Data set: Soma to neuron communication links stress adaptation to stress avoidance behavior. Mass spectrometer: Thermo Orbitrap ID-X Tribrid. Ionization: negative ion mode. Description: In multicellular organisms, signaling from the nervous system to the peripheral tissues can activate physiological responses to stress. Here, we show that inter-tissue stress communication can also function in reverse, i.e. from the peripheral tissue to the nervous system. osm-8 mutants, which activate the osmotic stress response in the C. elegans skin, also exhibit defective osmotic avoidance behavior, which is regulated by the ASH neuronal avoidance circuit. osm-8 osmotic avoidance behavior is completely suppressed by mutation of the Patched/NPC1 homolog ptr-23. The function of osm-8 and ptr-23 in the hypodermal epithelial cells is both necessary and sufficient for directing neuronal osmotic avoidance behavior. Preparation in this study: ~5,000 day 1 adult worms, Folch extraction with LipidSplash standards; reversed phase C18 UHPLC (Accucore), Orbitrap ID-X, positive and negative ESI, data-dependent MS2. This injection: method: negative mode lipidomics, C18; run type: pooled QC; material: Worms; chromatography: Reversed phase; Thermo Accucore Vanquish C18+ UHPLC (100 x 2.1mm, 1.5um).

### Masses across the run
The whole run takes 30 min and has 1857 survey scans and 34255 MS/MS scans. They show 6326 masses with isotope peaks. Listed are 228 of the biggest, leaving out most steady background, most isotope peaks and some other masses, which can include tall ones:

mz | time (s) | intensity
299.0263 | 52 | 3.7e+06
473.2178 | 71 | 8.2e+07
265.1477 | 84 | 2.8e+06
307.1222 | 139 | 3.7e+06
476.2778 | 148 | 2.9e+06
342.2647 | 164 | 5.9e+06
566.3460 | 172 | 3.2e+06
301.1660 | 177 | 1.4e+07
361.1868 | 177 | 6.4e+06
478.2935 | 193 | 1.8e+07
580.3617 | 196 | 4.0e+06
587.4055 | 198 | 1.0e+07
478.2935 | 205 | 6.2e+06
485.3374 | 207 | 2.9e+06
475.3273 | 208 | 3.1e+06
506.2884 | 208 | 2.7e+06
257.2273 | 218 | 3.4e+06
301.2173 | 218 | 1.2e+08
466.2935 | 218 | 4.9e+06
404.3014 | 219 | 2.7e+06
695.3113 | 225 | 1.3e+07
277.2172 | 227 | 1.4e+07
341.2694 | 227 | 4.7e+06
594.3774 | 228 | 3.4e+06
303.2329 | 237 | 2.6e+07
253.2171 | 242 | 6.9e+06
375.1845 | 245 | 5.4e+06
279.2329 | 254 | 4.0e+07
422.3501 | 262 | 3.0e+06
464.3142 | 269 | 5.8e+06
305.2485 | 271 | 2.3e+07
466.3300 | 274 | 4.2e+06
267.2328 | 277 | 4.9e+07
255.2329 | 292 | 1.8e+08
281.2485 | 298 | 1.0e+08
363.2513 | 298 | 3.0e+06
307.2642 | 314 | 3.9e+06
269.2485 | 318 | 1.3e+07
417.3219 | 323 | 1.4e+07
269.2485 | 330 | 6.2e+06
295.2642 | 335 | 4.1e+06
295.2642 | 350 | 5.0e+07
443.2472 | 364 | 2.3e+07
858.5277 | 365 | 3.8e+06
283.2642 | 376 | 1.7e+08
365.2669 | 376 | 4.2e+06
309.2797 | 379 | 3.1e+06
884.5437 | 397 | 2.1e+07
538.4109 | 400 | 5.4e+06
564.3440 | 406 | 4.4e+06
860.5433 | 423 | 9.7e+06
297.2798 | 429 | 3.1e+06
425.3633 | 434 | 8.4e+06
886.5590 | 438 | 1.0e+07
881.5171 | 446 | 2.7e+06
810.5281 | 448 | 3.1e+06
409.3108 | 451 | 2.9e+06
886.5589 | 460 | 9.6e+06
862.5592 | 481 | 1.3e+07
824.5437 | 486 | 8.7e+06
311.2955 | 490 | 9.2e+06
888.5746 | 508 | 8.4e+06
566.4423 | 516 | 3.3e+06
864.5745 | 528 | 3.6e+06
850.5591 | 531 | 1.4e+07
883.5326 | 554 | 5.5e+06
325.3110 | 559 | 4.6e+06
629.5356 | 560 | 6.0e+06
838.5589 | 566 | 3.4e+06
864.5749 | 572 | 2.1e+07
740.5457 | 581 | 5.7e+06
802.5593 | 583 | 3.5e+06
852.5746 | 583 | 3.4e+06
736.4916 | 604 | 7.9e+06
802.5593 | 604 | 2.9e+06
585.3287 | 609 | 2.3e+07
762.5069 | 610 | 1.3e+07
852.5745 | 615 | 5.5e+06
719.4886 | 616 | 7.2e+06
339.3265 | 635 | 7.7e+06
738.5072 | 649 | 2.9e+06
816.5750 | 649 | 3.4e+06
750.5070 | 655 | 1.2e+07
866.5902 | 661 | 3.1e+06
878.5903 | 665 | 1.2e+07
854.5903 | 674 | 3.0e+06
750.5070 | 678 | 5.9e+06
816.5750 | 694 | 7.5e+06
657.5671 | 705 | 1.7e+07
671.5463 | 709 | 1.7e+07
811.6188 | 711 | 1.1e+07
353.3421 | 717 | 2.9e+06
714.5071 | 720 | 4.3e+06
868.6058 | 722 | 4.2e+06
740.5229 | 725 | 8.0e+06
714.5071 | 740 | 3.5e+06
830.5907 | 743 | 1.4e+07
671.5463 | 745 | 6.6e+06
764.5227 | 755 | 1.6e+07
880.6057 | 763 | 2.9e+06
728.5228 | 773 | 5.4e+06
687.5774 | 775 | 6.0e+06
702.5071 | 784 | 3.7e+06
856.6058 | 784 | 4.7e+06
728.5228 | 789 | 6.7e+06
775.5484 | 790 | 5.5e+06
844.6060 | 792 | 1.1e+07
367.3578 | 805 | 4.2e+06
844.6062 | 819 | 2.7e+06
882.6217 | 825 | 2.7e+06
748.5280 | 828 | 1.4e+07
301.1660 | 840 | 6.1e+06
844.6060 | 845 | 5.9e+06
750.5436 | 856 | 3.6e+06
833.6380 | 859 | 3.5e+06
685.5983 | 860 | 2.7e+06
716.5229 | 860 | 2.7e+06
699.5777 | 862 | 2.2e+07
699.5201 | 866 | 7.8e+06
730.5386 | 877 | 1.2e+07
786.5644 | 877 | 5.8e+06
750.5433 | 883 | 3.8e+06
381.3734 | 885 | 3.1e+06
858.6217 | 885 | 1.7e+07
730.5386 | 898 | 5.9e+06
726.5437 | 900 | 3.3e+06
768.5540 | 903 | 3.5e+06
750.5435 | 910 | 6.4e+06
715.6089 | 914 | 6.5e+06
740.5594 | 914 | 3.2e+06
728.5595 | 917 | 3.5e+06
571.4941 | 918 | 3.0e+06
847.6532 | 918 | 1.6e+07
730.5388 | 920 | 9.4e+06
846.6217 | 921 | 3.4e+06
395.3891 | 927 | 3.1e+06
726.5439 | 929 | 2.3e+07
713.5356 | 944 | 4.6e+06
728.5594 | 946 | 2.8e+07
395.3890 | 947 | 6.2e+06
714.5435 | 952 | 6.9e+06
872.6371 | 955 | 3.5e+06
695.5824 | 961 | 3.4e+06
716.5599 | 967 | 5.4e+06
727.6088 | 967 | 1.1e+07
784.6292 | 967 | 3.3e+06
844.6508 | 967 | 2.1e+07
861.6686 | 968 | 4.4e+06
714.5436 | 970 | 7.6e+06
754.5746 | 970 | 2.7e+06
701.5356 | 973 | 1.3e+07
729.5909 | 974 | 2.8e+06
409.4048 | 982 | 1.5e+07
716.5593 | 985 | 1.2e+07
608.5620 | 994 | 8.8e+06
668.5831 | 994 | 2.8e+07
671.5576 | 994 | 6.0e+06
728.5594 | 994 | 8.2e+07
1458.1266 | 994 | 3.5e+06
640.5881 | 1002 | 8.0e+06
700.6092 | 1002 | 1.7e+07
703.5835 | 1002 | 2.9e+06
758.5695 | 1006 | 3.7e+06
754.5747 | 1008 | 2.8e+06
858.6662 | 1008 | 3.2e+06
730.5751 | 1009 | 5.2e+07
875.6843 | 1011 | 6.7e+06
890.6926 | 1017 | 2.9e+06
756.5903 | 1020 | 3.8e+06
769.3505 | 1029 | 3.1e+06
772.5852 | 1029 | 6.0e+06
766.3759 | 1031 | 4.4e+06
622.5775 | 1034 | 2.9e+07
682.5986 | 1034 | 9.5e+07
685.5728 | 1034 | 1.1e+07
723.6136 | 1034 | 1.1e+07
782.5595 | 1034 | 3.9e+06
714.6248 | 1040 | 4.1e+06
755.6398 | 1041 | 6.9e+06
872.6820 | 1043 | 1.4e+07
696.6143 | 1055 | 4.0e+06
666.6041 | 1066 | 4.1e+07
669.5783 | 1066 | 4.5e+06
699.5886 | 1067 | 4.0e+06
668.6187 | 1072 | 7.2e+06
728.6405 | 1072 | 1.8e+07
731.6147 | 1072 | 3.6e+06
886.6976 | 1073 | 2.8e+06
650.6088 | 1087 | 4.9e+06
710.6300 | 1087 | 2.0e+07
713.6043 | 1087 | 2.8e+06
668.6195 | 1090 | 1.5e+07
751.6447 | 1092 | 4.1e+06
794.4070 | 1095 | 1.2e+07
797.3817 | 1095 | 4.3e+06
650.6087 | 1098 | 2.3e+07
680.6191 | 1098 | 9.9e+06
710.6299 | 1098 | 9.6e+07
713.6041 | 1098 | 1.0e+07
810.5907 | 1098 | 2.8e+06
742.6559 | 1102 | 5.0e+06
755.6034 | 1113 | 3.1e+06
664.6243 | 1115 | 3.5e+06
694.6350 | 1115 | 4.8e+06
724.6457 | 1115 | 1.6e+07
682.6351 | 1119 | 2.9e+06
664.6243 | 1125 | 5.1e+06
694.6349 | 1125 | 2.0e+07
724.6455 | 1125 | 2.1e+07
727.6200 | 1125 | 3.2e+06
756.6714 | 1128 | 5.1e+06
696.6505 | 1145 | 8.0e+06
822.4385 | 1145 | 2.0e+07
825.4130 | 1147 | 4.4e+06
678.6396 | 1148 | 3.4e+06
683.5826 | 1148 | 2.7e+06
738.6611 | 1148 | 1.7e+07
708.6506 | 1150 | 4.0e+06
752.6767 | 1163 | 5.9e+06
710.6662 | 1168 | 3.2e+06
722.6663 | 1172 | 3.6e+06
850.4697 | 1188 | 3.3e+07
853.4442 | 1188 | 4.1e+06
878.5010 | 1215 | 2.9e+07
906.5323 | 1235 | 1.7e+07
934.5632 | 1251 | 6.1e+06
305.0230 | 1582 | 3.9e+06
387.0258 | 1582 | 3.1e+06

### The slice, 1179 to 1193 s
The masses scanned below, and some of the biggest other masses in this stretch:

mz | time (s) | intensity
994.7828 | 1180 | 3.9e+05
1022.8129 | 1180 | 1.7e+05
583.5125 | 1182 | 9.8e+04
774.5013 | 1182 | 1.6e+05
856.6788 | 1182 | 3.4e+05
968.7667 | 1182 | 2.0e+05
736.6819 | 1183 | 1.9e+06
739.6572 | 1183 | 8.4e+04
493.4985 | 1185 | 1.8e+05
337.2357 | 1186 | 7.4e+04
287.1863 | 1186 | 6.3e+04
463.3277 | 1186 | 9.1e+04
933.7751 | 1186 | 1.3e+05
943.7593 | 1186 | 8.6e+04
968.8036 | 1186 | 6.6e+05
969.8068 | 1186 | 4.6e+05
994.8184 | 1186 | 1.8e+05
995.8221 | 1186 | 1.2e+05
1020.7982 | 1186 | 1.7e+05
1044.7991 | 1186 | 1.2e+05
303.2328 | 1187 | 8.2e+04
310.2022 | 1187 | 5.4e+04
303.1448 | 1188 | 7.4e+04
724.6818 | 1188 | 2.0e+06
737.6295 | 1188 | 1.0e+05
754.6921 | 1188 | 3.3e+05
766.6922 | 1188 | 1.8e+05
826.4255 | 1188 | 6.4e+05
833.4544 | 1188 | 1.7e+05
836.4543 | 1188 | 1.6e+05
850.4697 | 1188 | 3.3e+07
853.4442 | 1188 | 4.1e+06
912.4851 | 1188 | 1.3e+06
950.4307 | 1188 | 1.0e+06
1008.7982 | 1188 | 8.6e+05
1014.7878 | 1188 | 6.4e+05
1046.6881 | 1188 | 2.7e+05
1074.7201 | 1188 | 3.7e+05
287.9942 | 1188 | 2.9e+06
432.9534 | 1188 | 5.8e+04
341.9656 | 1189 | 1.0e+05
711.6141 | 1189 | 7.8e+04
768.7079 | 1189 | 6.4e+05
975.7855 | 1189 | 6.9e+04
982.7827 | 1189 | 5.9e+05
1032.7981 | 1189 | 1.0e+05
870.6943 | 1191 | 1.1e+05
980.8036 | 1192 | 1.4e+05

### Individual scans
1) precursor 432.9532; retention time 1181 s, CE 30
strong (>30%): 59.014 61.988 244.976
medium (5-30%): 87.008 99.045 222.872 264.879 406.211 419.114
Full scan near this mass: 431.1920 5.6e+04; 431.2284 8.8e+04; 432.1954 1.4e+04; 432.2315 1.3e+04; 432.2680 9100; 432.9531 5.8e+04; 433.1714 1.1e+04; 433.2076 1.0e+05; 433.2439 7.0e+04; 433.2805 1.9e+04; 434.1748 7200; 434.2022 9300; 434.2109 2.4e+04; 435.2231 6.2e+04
Reads as inorganic or metal-containing ion. A better scan would help confirm this. The spectrum may be mixed.

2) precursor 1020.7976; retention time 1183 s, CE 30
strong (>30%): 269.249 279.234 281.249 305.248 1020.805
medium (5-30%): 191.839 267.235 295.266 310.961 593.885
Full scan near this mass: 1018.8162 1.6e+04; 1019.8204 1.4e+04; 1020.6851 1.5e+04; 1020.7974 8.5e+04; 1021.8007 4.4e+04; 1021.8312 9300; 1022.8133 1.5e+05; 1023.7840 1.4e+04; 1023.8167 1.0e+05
[M-H]- of C60H112NO9P; a weak lead is CCC=CCC=CCC=CCCCCCCCCCC(=O)OC(COC(=O)CCCCCCCCCCCCCCCC)COP(=O)(O)OCCNC(=O)CCCCCCCCCCCCCCCCC or something close to it.
Chance of each structure for C60H112NO9P [M-H]-: CCC=CCC=CCC=CCCCCCCCCCC(=O)OC(COC(=O)CCCCCCCCCCCCCCCC)COP(=O)(O)OCCNC(=O)CCCCCCCCCCCCCCCCC: 0.16; CCCCCC=CCC=CCC=CCCCCCCC(=O)OCC(COP(=O)(O)OCCNC(=O)CCCCCCCCCCCCCCCCC)OC(=O)CCCCCCCCCCCCCCCC: 0.09; something else: 0.75

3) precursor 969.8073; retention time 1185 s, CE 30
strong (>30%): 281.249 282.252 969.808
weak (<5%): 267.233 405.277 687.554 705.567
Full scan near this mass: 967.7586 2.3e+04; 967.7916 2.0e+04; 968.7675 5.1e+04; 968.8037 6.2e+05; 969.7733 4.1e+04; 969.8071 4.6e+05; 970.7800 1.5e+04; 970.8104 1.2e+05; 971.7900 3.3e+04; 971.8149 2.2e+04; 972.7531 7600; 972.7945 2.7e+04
Tentatively the lipid PE 52:1 (C57H112NO8P, [M-H]-). The selected precursor is its M+1 isotope peak.

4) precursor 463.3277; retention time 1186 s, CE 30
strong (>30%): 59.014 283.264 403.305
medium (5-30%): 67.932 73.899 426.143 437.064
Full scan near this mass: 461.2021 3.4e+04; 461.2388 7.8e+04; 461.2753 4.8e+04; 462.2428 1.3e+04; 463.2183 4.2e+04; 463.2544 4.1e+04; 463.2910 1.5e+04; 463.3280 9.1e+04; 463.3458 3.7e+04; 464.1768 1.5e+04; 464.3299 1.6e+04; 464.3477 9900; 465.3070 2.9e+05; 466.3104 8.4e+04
The ion is C24H47O8-. This ion alone may not settle the call.

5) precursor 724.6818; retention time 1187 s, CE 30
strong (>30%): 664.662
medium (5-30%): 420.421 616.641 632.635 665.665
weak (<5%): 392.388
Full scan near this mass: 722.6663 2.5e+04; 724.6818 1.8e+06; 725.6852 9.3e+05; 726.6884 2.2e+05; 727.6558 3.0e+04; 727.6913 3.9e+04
The ion is C45H90NO5-. Class: Sphingolipids.

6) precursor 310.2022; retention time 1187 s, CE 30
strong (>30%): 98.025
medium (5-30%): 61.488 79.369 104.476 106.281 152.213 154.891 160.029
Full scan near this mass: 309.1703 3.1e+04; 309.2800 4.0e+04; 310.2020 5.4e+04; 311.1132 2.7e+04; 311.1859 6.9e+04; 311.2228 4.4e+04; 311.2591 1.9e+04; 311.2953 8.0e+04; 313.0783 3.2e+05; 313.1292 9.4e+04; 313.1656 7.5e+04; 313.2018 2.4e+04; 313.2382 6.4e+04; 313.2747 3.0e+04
Ion formula probably C17H28NO4-. Some main peaks are unassigned, so the spectrum may be mixed.

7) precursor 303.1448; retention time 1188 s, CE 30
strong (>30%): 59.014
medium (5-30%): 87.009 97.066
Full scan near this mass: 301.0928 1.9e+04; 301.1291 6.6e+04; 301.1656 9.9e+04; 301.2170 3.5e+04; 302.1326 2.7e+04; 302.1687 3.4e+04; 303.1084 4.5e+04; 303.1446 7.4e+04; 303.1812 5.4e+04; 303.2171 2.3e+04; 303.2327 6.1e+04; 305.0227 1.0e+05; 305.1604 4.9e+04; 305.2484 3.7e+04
Ion formula probably C14H23O7-. A better scan would help confirm this. The spectrum may be mixed.

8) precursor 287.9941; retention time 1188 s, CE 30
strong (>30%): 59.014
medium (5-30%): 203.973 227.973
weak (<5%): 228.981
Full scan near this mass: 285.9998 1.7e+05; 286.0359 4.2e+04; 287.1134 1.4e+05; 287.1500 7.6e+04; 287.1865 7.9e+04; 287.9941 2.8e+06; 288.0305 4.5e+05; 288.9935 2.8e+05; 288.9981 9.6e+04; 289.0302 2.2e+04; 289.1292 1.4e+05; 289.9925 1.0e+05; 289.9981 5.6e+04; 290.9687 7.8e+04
Precursor loses C2H4O2 to 227.973. Tentative formulas, best first: C8H8N3O5P2- 0.60. The first would be C8H9N3O5P2 as [M-H]-.

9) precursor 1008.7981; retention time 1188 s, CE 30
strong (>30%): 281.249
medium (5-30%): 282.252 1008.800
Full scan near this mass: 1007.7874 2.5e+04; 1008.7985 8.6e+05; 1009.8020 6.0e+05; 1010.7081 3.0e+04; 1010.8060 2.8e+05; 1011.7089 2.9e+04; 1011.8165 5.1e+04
Likely formula C59H112NO9P ([M-H]-, ion C59H111NO9P-).
Chance of each structure for C59H112NO9P [M-H]-: CCCCCCCCC=CCCCCCCCC(=O)OCC(COP(=O)(O)OCCNC(=O)CCCCCCCCCCCCCCCCC)OC(=O)CCCCCCCC=CCCCCCCCC: 0.20; something else: 0.80

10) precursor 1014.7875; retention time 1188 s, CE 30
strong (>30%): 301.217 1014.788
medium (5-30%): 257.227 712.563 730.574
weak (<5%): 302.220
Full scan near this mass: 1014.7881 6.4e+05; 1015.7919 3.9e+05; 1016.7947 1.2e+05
[M+Na-2H]- of C59H112NO8P; a weak lead is CCCCCC=CCC=CCCCCCCCC(=O)OC(COC=CCCCCCCCCCCCCCCCCCCCC)COP(=O)(O)OCCNC(=O)CCCCCCCCCCCCC or something close to it. This ion alone may not settle the call.

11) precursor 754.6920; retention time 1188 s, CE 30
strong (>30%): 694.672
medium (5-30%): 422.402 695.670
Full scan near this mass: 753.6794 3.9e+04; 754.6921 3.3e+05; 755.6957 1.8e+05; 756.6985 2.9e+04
Precursor loses C2H4O2 to 694.672. The ion is C46H92NO6-. Class: Sphingolipids. A better scan would help confirm this.

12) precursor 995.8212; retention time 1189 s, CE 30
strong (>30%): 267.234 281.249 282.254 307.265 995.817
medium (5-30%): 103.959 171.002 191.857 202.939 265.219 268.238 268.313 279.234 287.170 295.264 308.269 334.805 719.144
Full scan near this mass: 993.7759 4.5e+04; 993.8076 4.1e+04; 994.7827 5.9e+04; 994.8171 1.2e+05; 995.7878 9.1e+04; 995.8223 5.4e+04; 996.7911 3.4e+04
[M-H]- of C59H114NO8P; a weak lead is CCCCCC=CCC=CCCCCCCCC(=O)OC(COCCCCCCCCCCCCCCCCCCCC)COP(=O)(O)OCCNC(=O)CCCCCCCCCCCCCCC or something close to it. Class: Glycerophospholipids. The selected precursor is its M+1 isotope peak. The spectrum may be mixed.

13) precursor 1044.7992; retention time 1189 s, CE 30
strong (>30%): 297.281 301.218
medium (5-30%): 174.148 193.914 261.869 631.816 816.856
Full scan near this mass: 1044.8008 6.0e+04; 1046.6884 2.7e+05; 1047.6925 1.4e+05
Ion formula probably C62H111NO9P-.
Chance of each structure for C62H112NO9P [M-H]-: CCC=CCC=CCC=CCC=CCC=CCCCC(=O)OC(COC(=O)CCCCCCCCCCCCCCCCCC)COP(=O)(O)OCCNC(=O)CCCCCCCCCCCCCCCCC: 0.20; CCC=CCC=CCC=CCC=CCC=CCCCC(=O)OCC(COP(=O)(O)OCCNC(=O)CCCCCCCCCCCCCCC)OC(=O)CCCCCCCCCCCCCCCCCCCC: 0.10; CCC=CCC=CCC=CCC=CCC=CCCCC(=O)OCC(COP(=O)(O)OCCNC(=O)CCCCCCCCCCCCCCCCC)OC(=O)CCCCCCCCCCCCCCCCCC: 0.09; CCC=CCC=CCC=CCC=CCC=CCCCC(=O)OC(COC(=O)CCCCCCCCCCCCCCCCCCCC)COP(=O)(O)OCCNC(=O)CCCCCCCCCCCCCCC: 0.06; something else: 0.55

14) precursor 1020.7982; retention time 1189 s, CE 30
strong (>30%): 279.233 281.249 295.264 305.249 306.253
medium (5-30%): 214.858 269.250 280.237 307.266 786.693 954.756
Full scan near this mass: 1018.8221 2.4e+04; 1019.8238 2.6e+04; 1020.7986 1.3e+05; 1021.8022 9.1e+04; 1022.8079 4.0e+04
[M-H]- of C60H112NO9P; a weak lead is CCC=CCC=CCC=CCCCCCCCCCC(=O)OC(COC(=O)CCCCCCCCCCCCCCCC)COP(=O)(O)OCCNC(=O)CCCCCCCCCCCCCCCCC or something close to it.
Chance of each structure for C60H112NO9P [M-H]-: CCC=CCC=CCC=CCCCCCCCCCC(=O)OC(COC(=O)CCCCCCCCCCCCCCCC)COP(=O)(O)OCCNC(=O)CCCCCCCCCCCCCCCCC: 0.16; CCCCCC=CCC=CCC=CCCCCCCC(=O)OCC(COP(=O)(O)OCCNC(=O)CCCCCCCCCCCCCCCCC)OC(=O)CCCCCCCCCCCCCCCC: 0.09; something else: 0.75

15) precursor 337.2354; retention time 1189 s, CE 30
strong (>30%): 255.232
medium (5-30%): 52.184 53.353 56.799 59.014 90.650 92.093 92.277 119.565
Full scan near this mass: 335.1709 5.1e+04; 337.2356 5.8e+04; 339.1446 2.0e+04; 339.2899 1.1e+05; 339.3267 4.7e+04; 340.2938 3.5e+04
Ion formula probably C20H33O4-.

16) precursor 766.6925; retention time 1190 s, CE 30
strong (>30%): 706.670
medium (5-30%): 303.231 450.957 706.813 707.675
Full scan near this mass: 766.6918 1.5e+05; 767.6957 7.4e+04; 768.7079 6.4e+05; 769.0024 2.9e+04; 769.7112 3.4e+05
Tentatively the lipid Cer 45:1;O3 (C45H89NO4, [M+CH3COO]-). A better scan would help confirm this.

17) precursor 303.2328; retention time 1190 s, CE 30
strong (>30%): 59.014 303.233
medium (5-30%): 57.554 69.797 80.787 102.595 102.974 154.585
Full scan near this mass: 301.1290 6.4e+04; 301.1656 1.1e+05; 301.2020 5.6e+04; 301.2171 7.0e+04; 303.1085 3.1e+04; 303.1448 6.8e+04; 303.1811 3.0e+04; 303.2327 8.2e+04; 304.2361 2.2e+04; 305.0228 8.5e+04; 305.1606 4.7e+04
The ion is C20H31O2-. A better scan would help confirm this. The spectrum may be mixed.

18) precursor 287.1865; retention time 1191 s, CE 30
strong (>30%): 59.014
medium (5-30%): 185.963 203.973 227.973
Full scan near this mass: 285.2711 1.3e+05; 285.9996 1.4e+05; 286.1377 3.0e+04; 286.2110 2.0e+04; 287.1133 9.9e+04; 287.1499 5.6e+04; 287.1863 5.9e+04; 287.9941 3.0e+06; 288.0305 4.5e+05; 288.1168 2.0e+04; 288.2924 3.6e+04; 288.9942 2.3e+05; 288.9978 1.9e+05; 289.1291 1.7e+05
Ion formula probably C15H27O5-. This ion alone may not settle the call. The spectrum may be mixed.

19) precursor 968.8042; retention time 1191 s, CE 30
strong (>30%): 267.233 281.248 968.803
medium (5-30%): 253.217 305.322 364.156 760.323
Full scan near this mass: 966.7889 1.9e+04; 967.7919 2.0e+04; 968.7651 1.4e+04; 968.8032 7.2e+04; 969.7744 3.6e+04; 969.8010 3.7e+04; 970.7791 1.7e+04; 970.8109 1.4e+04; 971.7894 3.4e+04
Likely formula C57H112NO8P ([M-H]-, ion C57H111NO8P-).

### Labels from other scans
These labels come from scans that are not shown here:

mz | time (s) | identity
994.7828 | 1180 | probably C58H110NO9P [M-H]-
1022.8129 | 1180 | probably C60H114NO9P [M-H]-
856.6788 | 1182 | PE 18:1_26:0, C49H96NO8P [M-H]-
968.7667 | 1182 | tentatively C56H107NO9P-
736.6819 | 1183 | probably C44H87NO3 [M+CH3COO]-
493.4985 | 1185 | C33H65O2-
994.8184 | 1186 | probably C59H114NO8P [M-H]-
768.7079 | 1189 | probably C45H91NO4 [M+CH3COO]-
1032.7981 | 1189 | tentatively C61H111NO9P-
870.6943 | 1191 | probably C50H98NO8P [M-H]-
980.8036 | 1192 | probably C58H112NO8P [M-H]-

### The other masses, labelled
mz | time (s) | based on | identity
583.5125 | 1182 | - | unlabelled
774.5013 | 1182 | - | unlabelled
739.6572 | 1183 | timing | probably [M+NO3]- of the molecule that gives 736.6819 (C44H87NO3)
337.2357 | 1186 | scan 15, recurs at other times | tentatively C20H33O4- (perhaps background, or a peak's tail)
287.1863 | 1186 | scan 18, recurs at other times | tentatively C15H27O5- (the spectrum may be mixed) (perhaps background, or a peak's tail)
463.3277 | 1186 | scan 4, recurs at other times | probably C24H47O8- (perhaps background, or a peak's tail)
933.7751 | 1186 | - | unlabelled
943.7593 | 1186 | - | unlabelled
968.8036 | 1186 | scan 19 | probably C57H112NO8P [M-H]-
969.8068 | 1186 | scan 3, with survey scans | probably an isotope peak of 968.8036
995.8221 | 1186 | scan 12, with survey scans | probably an isotope peak of 994.8184
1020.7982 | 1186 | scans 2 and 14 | tentatively CCC=CCC=CCC=CCCCCCCCCCC(=O)OC(COC(=O)CCCCCCCCCCCCCCCC)COP(=O)(O)OCCNC(=O)CCCCCCCCCCCCCCCCC or an isomer, C60H112NO9P [M-H]-
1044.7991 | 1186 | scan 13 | tentatively C62H111NO9P-
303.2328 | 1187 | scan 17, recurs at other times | probably C20H31O2- (the spectrum may be mixed) (perhaps background, or a peak's tail)
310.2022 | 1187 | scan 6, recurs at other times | tentatively C17H28NO4- (the spectrum may be mixed) (perhaps background, or a peak's tail)
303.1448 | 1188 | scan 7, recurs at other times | tentatively C14H23O7- (the spectrum may be mixed) (perhaps background, or a peak's tail)
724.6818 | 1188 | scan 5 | C45H90NO5-
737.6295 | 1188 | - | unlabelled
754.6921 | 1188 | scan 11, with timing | probably [M+HCOO]- of the molecule that gives 768.7079 (C45H91NO4)
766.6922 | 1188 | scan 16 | tentatively Cer 45:1;O3, C45H89NO4 [M+CH3COO]-
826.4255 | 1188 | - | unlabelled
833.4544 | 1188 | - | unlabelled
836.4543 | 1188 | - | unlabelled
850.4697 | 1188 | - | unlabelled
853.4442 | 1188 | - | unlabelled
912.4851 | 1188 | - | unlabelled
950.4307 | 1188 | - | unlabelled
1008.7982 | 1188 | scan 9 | probably C59H112NO9P [M-H]-
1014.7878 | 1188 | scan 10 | tentatively CCCCCC=CCC=CCCCCCCCC(=O)OC(COC=CCCCCCCCCCCCCCCCCCCCC)COP(=O)(O)OCCNC(=O)CCCCCCCCCCCCC or an isomer, C59H112NO8P [M+Na-2H]-
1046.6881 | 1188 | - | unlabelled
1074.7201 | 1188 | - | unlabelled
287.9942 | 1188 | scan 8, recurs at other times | unlabelled (perhaps background, or a peak's tail)
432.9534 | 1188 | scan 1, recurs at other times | probably an inorganic or metal-containing ion (perhaps background, or a peak's tail)
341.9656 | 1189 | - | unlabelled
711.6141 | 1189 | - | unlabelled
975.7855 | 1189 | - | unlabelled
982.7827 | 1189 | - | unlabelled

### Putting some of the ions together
- At 1183 s, 2 masses probably come from one molecule, C44H87NO3: 736.6819 [M+CH3COO]- and 739.6572 [M+NO3]-.
- At 1189 s, 2 masses probably come from one molecule, C45H91NO4: 768.7079 [M+CH3COO]- and 754.6921 [M+HCOO]-.